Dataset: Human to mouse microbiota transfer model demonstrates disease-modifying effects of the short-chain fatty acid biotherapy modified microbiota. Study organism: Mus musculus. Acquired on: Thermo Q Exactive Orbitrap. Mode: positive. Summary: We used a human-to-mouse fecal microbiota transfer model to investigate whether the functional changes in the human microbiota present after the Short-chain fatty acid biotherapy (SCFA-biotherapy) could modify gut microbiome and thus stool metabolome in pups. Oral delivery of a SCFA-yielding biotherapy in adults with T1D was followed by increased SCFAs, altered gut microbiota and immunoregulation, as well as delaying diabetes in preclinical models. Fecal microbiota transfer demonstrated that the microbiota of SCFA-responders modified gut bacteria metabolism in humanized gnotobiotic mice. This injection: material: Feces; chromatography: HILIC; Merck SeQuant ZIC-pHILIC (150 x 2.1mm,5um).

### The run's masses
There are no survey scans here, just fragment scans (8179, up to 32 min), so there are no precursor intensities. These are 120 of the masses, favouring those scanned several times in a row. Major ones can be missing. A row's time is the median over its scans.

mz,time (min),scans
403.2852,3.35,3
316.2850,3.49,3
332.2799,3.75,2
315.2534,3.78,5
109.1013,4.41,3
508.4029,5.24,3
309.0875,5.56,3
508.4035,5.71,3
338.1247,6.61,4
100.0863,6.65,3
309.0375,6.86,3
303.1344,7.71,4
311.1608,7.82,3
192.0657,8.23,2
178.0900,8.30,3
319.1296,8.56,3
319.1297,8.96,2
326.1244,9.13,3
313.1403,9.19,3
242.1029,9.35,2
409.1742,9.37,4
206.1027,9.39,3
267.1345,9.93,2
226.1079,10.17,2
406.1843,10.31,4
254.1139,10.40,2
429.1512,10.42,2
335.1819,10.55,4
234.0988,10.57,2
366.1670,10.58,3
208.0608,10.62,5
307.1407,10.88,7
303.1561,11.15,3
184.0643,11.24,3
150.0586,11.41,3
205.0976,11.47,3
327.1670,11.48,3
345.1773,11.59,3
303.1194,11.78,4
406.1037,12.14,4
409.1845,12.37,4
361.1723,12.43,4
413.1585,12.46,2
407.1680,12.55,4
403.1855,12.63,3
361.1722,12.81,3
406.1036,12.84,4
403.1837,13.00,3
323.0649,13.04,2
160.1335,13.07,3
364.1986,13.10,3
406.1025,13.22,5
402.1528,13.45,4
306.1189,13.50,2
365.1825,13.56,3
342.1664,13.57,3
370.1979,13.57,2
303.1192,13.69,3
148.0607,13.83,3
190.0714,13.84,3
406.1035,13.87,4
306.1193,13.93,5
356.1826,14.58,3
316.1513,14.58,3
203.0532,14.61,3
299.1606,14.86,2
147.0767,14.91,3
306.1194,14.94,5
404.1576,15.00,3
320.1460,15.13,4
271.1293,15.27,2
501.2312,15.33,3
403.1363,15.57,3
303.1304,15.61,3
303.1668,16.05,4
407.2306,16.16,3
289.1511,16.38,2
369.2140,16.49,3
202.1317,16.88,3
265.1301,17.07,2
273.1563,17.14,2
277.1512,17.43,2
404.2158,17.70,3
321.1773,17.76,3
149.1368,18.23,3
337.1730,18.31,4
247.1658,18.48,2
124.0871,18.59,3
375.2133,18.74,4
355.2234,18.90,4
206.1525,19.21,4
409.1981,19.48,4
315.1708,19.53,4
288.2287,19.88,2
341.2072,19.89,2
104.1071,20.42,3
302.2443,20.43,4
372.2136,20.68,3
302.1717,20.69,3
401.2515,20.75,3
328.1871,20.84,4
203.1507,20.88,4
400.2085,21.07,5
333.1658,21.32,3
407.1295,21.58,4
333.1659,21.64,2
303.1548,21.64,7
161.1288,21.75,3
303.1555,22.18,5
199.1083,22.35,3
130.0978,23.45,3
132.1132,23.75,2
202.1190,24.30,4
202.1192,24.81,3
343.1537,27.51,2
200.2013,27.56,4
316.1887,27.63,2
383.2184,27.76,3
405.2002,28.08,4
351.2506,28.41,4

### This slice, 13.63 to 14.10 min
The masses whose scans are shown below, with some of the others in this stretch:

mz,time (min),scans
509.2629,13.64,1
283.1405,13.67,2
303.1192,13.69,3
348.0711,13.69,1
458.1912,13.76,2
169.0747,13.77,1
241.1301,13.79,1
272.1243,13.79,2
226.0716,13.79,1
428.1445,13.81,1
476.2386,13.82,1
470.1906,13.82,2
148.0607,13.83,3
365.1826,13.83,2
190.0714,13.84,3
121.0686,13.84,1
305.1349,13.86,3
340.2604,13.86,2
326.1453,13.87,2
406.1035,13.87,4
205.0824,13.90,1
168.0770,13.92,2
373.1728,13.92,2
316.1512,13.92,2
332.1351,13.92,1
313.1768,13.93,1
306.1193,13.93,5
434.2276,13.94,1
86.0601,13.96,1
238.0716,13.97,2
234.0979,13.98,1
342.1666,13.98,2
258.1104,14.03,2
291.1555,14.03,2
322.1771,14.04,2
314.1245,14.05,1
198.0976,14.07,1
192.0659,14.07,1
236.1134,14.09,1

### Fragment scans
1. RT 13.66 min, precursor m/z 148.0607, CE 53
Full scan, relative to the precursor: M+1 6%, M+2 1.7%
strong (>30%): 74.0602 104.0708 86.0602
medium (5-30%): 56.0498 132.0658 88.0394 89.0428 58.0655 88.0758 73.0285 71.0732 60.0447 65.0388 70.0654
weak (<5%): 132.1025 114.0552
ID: The ion is C5H10NO4+. This scan alone may not settle the call. Estimated probability 0.98.
Fragment ions:
  104.0708: C4H10NO2+ (loss of CO2)
  88.0394: C3H6NO2+ (loss of C2H4O2)
  86.0602: C4H8NO+ (loss of CH2O3)
  74.0602: C3H8NO+ (loss of C2H2O3)
  73.0285: C3H5O2+ (loss of C2H5NO2)
  70.0654: C4H8N+ (loss of CH2O4)
  60.0447: C2H6NO+ (loss of C3H4O3)
  58.0655: C3H8N+ (loss of C2H2O4)
  56.0498: C3H6N+ (loss of C2H4O4)

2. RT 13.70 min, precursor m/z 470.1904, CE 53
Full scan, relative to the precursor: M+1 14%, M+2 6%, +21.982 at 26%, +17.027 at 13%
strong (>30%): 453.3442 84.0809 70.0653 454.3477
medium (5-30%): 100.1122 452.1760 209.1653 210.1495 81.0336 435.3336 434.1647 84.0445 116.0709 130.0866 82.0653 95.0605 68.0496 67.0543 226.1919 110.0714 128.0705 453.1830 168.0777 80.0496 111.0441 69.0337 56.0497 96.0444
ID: By mass alone: 130.0866 C6H12NO2+, 128.0705 C6H10NO2+, 116.0709 C5H10NO2+, 111.0441 C6H7O2+, 110.0714 C5H8N3+, 100.1122 C6H14N+, 96.0444 C5H6NO+, 95.0605 C5H7N2+, 84.0809 C5H10N+, 84.0445 C4H6NO+, 82.0653 C5H8N+, 81.0336 C5H5O+, 80.0496 C5H6N+, 70.0653 C4H8N+, 69.0337 C4H5O+, 68.0496 C4H6N+, 67.0543 C5H7+, 56.0497 C3H6N+. Possible markers: 84.0809 (lysine or pipecolate immonium), 70.0653 (proline immonium). Formula: undetermined. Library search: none.

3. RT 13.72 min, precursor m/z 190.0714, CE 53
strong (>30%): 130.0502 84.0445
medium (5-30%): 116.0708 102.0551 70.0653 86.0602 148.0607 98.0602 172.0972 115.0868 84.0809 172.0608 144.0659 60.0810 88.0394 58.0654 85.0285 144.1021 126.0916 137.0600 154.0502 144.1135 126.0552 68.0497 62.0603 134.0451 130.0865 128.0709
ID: Likely N-acetyl-dl-glutamic acid, CC(=O)NC(CCC(=O)O)C(=O)O (C7H11NO5, [M+H]+). Estimated probability 0.78. The spectrum may be mixed.
Ranked candidates for C7H11NO5 [M+H]+:
  N-acetyl-dl-glutamic acid, CC(=O)NC(CCC(=O)O)C(=O)O 78%
  something else 22%
Fragment ions:
  172.0608: C7H10NO4+ (loss of H2O)
  154.0502: C7H8NO3+ (loss of 2 H2O)
  148.0607: C5H10NO4+ (loss of C2H2O)
  144.0659: C6H10NO3+ (loss of CH2O2)
  134.0451: C4H8NO4+ (loss of C3H4O)
  130.0502: C5H8NO3+ (loss of C2H4O2)
  128.0709: C6H10NO2+ (loss of CH2O3)
  126.0552: C6H8NO2+ (loss of CH2O2 + H2O)
  116.0708: C5H10NO2+ (loss of C2H2O3)
  102.0551: C4H8NO2+ (loss of C3H4O3)
  98.0602: C5H8NO+ (loss of C2H4O4)
  88.0394: C3H6NO2+
  86.0602: C4H8NO+
  85.0285: C4H5O2+
  84.0809: C5H10N+
  84.0445: C4H6NO+
  70.0653: C4H8N+
  68.0497: C4H6N+
  62.0603: C2H8NO+
  60.0810: C3H10N+
  58.0654: C3H8N+

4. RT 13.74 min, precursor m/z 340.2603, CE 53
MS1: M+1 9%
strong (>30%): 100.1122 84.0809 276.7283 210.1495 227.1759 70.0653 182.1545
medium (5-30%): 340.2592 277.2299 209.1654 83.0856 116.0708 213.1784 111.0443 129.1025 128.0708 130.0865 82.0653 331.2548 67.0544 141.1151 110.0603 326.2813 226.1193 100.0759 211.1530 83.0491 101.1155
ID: By mass alone: 130.0865 C6H12NO2+, 129.1025 C6H13N2O+, 128.0708 C6H10NO2+, 116.0708 C5H10NO2+, 111.0443 C6H7O2+, 110.0603 C6H8NO+, 100.1122 C6H14N+, 100.0759 C5H10NO+, 84.0809 C5H10N+, 83.0856 C6H11+, 83.0491 C5H7O+, 82.0653 C5H8N+, 70.0653 C4H8N+, 67.0544 C5H7+. Possible markers: 84.0809 (lysine or pipecolate immonium), 70.0653 (proline immonium). Formula: undetermined. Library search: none.

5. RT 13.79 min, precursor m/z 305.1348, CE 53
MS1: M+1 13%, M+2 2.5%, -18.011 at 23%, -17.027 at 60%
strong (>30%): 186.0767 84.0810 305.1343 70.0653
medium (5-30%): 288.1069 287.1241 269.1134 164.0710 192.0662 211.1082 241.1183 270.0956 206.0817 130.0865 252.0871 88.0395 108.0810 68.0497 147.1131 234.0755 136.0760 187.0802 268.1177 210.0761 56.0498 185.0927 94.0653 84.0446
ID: C12H21N2O7+; most likely C12H20N2O7 as [M+H]+. No structure assigned. Estimated probability 0.80. Likely class: Carboxylic acids and derivatives.
Fragment ions:
  305.1343: precursor
  287.1241: C12H19N2O6+ (loss of H2O)
  269.1134: C12H17N2O5+ (loss of 2 H2O)
  252.0871: C12H14NO5+ (loss of 2 H2O + NH3)
  241.1183: C11H17N2O4+ (loss of CH2O2 + H2O)
  234.0755: C12H12NO4+
  211.1082: C10H15N2O3+ (loss of C2H6O4)
  210.0761: C10H12NO4+
  206.0817: C11H12NO3+
  192.0662: C10H10NO3+
  186.0767: C8H12NO4+
  185.0927: C8H13N2O3+
  164.0710: C9H10NO2+
  147.1131: C6H15N2O2+
  136.0760: C8H10NO+
  130.0865: C6H12NO2+
  108.0810: C7H10N+
  94.0653: C6H8N+
  88.0395: C3H6NO2+
  84.0810: C5H10N+
  84.0446: C4H6NO+
  70.0653: C4H8N+
  68.0497: C4H6N+
  56.0498: C3H6N+

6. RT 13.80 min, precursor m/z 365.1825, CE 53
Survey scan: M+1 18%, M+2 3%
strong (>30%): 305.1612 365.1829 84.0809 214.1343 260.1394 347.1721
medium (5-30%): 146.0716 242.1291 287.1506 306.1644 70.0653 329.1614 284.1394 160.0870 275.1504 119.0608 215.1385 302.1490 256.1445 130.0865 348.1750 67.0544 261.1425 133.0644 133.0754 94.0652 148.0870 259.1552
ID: C17H25N4O5+; most likely C17H24N4O5 as [M+H]+. No structure assigned. Estimated probability 0.80.
Fragment ions:
  365.1829: precursor
  347.1721: C17H23N4O4+ (loss of H2O)
  329.1614: C17H21N4O3+ (loss of 2 H2O)
  305.1612: C15H21N4O3+ (loss of C2H4O2)
  287.1506: C15H19N4O2+ (loss of C2H6O3)
  284.1394: C16H18N3O2+
  275.1504: C14H19N4O2+ (loss of C3H6O3)
  260.1394: C14H18N3O2+
  256.1445: C15H18N3O+
  242.1291: C14H16N3O+
  214.1343: C13H16N3+
  160.0870: C9H10N3+
  148.0870: C8H10N3+
  146.0716: C8H8N3+
  133.0754: C8H9N2+
  133.0644: C9H9O+
  130.0865: C6H12NO2+
  119.0608: C7H7N2+
  94.0652: C6H8N+
  84.0809: C5H10N+
  70.0653: C4H8N+
  67.0544: C5H7+

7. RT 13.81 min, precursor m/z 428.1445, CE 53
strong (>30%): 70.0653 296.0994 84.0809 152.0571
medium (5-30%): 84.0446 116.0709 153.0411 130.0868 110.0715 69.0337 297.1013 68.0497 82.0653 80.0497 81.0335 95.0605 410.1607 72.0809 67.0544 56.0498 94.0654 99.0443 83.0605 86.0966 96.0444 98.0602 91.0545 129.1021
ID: By mass alone: 130.0868 C6H12NO2+, 129.1021 C6H13N2O+, 116.0709 C5H10NO2+, 110.0715 C5H8N3+, 99.0443 C5H7O2+, 98.0602 C5H8NO+, 96.0444 C5H6NO+, 95.0605 C5H7N2+, 94.0654 C6H8N+, 91.0545 C7H7+, 86.0966 C5H12N+, 84.0809 C5H10N+, 84.0446 C4H6NO+, 83.0605 C4H7N2+, 82.0653 C5H8N+, 81.0335 C5H5O+, 80.0497 C5H6N+, 72.0809 C4H10N+, 70.0653 C4H8N+, 69.0337 C4H5O+, 68.0497 C4H6N+, 67.0544 C5H7+, 56.0498 C3H6N+. Possible markers: 84.0809 (lysine or pipecolate immonium), 84.0446 (glutamate or glutamine fragment), 70.0653 (proline immonium). Candidate ion formulas, none certain: C13H26N5O9S+ 0.09. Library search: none. The spectrum may be mixed.

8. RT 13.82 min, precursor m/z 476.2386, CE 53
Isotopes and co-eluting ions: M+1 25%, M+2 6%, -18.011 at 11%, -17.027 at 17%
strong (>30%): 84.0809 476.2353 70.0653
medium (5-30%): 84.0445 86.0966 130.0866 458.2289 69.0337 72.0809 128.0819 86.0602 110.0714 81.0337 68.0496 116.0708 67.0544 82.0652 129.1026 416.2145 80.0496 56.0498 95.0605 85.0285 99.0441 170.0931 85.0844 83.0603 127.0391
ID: Losses from the precursor: H2O to 458.2289. By mass alone: 130.0866 C6H12NO2+, 129.1026 C6H13N2O+, 128.0819 C5H10N3O+, 127.0391 C6H7O3+, 116.0708 C5H10NO2+, 110.0714 C5H8N3+, 99.0441 C5H7O2+, 95.0605 C5H7N2+, 86.0966 C5H12N+, 86.0602 C4H8NO+, 85.0285 C4H5O2+, 84.0809 C5H10N+, 84.0445 C4H6NO+, 83.0603 C4H7N2+, 82.0652 C5H8N+, 81.0337 C5H5O+, 80.0496 C5H6N+, 72.0809 C4H10N+, 70.0653 C4H8N+, 69.0337 C4H5O+, 68.0496 C4H6N+, 67.0544 C5H7+, 56.0498 C3H6N+. Possible markers: 86.0966 (leucine or isoleucine immonium), 84.0809 (lysine or pipecolate immonium), 84.0445 (glutamate or glutamine fragment). Candidate ion formulas, none certain: C24H34N3O7+ 0.17. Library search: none.

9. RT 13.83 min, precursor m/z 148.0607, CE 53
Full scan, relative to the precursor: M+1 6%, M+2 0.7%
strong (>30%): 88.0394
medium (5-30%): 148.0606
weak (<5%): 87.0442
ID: C5H10NO4+; most likely C5H9NO4 as [M+H]+. No structure assigned. Estimated probability 0.98.
Ranked candidates for C5H9NO4 [M+H]+:
  3-Aminopentanedioic acid, NC(CC(=O)O)CC(=O)O 10%
  N-methyl-d-aspartic acid, CNC(CC(=O)O)C(=O)O 6%
  something else 84%
Fragment ions:
  148.0606: precursor
  88.0394: C3H6NO2+ (loss of C2H4O2)
  87.0442: C4H7O2+ (loss of CH3NO2)

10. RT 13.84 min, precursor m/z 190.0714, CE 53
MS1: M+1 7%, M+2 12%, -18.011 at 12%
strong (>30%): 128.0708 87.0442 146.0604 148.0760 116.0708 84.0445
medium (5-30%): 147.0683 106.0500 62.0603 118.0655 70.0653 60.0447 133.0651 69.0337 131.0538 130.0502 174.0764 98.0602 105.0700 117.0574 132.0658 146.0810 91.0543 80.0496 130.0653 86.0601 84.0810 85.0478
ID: The ion is C7H12NO5+. Estimated probability 0.98.
Fragment ions:
  146.0810: C6H12NO3+ (loss of CO2)
  132.0658: C5H10NO3+ (loss of C2H2O2)
  130.0502: C5H8NO3+ (loss of C2H4O2)
  128.0708: C6H10NO2+ (loss of CH2O3)
  116.0708: C5H10NO2+ (loss of C2H2O3)
  106.0500: C3H8NO3+ (loss of C4H4O2)
  98.0602: C5H8NO+ (loss of C2H4O4)
  87.0442: C4H7O2+
  86.0601: C4H8NO+
  84.0810: C5H10N+
  84.0445: C4H6NO+
  80.0496: C5H6N+
  70.0653: C4H8N+
  69.0337: C4H5O+
  62.0603: C2H8NO+
  60.0447: C2H6NO+

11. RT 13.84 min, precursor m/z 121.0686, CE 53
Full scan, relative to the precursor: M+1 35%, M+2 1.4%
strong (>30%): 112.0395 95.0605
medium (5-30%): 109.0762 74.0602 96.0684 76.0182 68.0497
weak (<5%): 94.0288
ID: Formula: undetermined. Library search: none.

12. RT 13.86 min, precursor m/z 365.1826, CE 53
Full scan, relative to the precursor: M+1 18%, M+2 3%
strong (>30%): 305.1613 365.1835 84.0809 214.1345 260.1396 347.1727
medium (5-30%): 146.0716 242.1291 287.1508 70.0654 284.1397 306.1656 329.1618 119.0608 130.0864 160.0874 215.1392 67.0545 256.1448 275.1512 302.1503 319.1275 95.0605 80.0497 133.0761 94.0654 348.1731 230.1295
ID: C17H25N4O5+; most likely C17H24N4O5 as [M+H]+. No structure assigned. Estimated probability 0.79.
Fragment ions:
  365.1835: precursor
  347.1727: C17H23N4O4+ (loss of H2O)
  329.1618: C17H21N4O3+ (loss of 2 H2O)
  305.1613: C15H21N4O3+ (loss of C2H4O2)
  302.1503: C16H20N3O3+ (loss of CH5NO2)
  287.1508: C15H19N4O2+ (loss of C2H6O3)
  284.1397: C16H18N3O2+
  275.1512: C14H19N4O2+ (loss of C3H6O3)
  260.1396: C14H18N3O2+
  256.1448: C15H18N3O+
  242.1291: C14H16N3O+
  230.1295: C13H16N3O+
  214.1345: C13H16N3+
  160.0874: C9H10N3+
  146.0716: C8H8N3+
  133.0761: C8H9N2+
  130.0864: C6H12NO2+
  119.0608: C7H7N2+
  95.0605: C5H7N2+
  94.0654: C6H8N+
  84.0809: C5H10N+
  80.0497: C5H6N+
  70.0654: C4H8N+
  67.0545: C5H7+

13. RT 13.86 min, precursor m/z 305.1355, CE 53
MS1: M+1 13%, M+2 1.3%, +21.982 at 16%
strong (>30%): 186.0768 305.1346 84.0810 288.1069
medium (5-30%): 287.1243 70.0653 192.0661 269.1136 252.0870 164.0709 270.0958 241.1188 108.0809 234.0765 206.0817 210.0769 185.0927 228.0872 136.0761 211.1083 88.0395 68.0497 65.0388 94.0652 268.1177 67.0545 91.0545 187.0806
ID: C12H21N2O7+; most likely C12H20N2O7 as [M+H]+. No structure assigned. Estimated probability 0.79. Likely class: Carboxylic acids and derivatives.
Fragment ions:
  305.1346: precursor
  287.1243: C12H19N2O6+ (loss of H2O)
  269.1136: C12H17N2O5+ (loss of 2 H2O)
  252.0870: C12H14NO5+ (loss of 2 H2O + NH3)
  241.1188: C11H17N2O4+ (loss of CH2O2 + H2O)
  234.0765: C12H12NO4+
  228.0872: C10H14NO5+ (loss of C2H7NO2)
  211.1083: C10H15N2O3+ (loss of C2H6O4)
  210.0769: C10H12NO4+
  206.0817: C11H12NO3+
  192.0661: C10H10NO3+
  186.0768: C8H12NO4+
  185.0927: C8H13N2O3+
  164.0709: C9H10NO2+
  136.0761: C8H10NO+
  108.0809: C7H10N+
  94.0652: C6H8N+
  91.0545: C7H7+
  88.0395: C3H6NO2+
  84.0810: C5H10N+
  70.0653: C4H8N+
  68.0497: C4H6N+
  67.0545: C5H7+
  65.0388: C5H5+

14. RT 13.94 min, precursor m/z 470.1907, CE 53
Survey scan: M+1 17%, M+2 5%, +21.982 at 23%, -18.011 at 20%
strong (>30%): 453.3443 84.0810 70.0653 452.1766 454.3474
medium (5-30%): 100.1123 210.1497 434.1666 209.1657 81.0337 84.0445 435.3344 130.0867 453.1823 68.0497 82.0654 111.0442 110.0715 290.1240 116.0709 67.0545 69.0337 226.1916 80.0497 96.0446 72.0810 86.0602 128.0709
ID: By mass alone: 130.0867 C6H12NO2+, 128.0709 C6H10NO2+, 116.0709 C5H10NO2+, 111.0442 C6H7O2+, 110.0715 C5H8N3+, 100.1123 C6H14N+, 96.0446 C5H6NO+, 86.0602 C4H8NO+, 84.0810 C5H10N+, 84.0445 C4H6NO+, 82.0654 C5H8N+, 81.0337 C5H5O+, 80.0497 C5H6N+, 72.0810 C4H10N+, 70.0653 C4H8N+, 69.0337 C4H5O+, 68.0497 C4H6N+, 67.0545 C5H7+. Possible markers: 84.0810 (lysine or pipecolate immonium), 70.0653 (proline immonium). Formula: undetermined. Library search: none.

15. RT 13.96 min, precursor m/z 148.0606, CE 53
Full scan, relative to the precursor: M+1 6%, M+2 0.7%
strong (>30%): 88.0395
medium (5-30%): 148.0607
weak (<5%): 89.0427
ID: The ion is C5H10NO4+. Estimated probability 1.00. Likely class: Carboxylic acids and derivatives.
Fragment ions:
  148.0607: precursor
  88.0395: C3H6NO2+ (loss of C2H4O2)

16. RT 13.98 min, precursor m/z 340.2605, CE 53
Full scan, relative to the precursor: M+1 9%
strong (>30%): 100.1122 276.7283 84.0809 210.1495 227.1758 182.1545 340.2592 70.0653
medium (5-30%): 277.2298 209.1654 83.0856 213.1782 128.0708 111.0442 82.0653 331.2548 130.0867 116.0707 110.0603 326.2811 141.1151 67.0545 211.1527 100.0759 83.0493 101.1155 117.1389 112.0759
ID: By mass alone: 130.0867 C6H12NO2+, 128.0708 C6H10NO2+, 117.1389 C6H17N2+, 116.0707 C5H10NO2+, 112.0759 C6H10NO+, 111.0442 C6H7O2+, 110.0603 C6H8NO+, 100.1122 C6H14N+, 100.0759 C5H10NO+, 84.0809 C5H10N+, 83.0856 C6H11+, 83.0493 C5H7O+, 82.0653 C5H8N+, 70.0653 C4H8N+, 67.0545 C5H7+. Possible markers: 84.0809 (lysine or pipecolate immonium), 70.0653 (proline immonium). Formula: undetermined. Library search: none.

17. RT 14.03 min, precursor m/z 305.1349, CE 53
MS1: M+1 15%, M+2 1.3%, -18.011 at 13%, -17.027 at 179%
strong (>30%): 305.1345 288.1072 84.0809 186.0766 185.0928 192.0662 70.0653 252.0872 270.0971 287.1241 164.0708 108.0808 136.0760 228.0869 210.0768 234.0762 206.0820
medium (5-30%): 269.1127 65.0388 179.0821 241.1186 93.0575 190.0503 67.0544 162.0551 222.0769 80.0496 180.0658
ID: C12H21N2O7+; most likely C12H20N2O7 as [M+H]+. No structure assigned. Estimated probability 0.78. Likely class: Carboxylic acids and derivatives.
Fragment ions:
  305.1345: precursor
  287.1241: C12H19N2O6+ (loss of H2O)
  270.0971: C12H16NO6+ (loss of H2O + NH3)
  269.1127: C12H17N2O5+ (loss of 2 H2O)
  252.0872: C12H14NO5+ (loss of 2 H2O + NH3)
  241.1186: C11H17N2O4+ (loss of CH2O2 + H2O)
  234.0762: C12H12NO4+
  228.0869: C10H14NO5+ (loss of C2H7NO2)
  222.0769: C11H12NO4+
  210.0768: C10H12NO4+
  206.0820: C11H12NO3+
  192.0662: C10H10NO3+
  190.0503: C10H8NO3+
  186.0766: C8H12NO4+
  185.0928: C8H13N2O3+
  180.0658: C9H10NO3+
  179.0821: C9H11N2O2+
  164.0708: C9H10NO2+
  162.0551: C9H8NO2+
  136.0760: C8H10NO+
  108.0808: C7H10N+
  93.0575: C6H7N+•
  84.0809: C5H10N+
  80.0496: C5H6N+
  70.0653: C4H8N+
  67.0544: C5H7+
  65.0388: C5H5+

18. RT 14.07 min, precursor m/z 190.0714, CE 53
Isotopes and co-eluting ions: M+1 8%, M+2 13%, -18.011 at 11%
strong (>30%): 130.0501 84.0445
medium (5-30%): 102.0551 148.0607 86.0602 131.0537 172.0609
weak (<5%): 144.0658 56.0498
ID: Neutral formula C7H11NO5 ([M+H]+); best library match N-acetyl-dl-glutamic acid, SMILES CC(=O)NC(CCC(=O)O)C(=O)O. (Carboxylic acids and derivatives).
Fragment ions:
  172.0609: C7H10NO4+ (loss of H2O)
  148.0607: C5H10NO4+ (loss of C2H2O)
  144.0658: C6H10NO3+ (loss of CH2O2)
  130.0501: C5H8NO3+ (loss of C2H4O2)
  102.0551: C4H8NO2+ (loss of C3H4O3)
  86.0602: C4H8NO+
  84.0445: C4H6NO+
  56.0498: C3H6N+

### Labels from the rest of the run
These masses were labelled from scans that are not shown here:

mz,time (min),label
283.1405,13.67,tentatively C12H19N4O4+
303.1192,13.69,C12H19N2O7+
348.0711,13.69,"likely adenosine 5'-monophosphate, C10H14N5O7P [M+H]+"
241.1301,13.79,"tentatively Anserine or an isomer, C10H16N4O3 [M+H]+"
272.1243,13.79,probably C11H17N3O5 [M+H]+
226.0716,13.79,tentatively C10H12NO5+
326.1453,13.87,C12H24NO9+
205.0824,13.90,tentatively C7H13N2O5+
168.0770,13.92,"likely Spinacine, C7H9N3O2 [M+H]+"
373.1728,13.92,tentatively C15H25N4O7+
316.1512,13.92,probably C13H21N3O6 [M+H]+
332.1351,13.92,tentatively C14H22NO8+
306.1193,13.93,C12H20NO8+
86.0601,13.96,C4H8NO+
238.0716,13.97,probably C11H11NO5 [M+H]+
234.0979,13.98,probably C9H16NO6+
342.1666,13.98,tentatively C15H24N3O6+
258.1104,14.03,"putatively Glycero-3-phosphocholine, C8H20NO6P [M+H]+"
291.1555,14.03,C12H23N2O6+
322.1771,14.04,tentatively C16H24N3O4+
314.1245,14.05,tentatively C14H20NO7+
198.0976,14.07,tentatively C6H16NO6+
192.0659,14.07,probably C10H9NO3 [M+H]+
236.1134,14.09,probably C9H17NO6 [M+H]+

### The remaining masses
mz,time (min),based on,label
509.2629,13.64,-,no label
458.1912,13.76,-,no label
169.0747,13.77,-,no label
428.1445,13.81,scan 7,no label
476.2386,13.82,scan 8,no label
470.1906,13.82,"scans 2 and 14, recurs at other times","no label (perhaps background, or a peak's tail)"
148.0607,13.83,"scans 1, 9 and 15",probably C5H9NO4 [M+H]+
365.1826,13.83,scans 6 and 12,probably C17H24N4O5 [M+H]+
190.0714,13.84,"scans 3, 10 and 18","likely N-acetyl-dl-glutamic acid, C7H11NO5 [M+H]+ (the spectrum may be mixed)"
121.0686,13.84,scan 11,no label
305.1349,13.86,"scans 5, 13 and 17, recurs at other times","probably C12H20N2O7 [M+H]+ (perhaps background, or a peak's tail)"
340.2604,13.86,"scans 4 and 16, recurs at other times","no label (perhaps background, or a peak's tail)"
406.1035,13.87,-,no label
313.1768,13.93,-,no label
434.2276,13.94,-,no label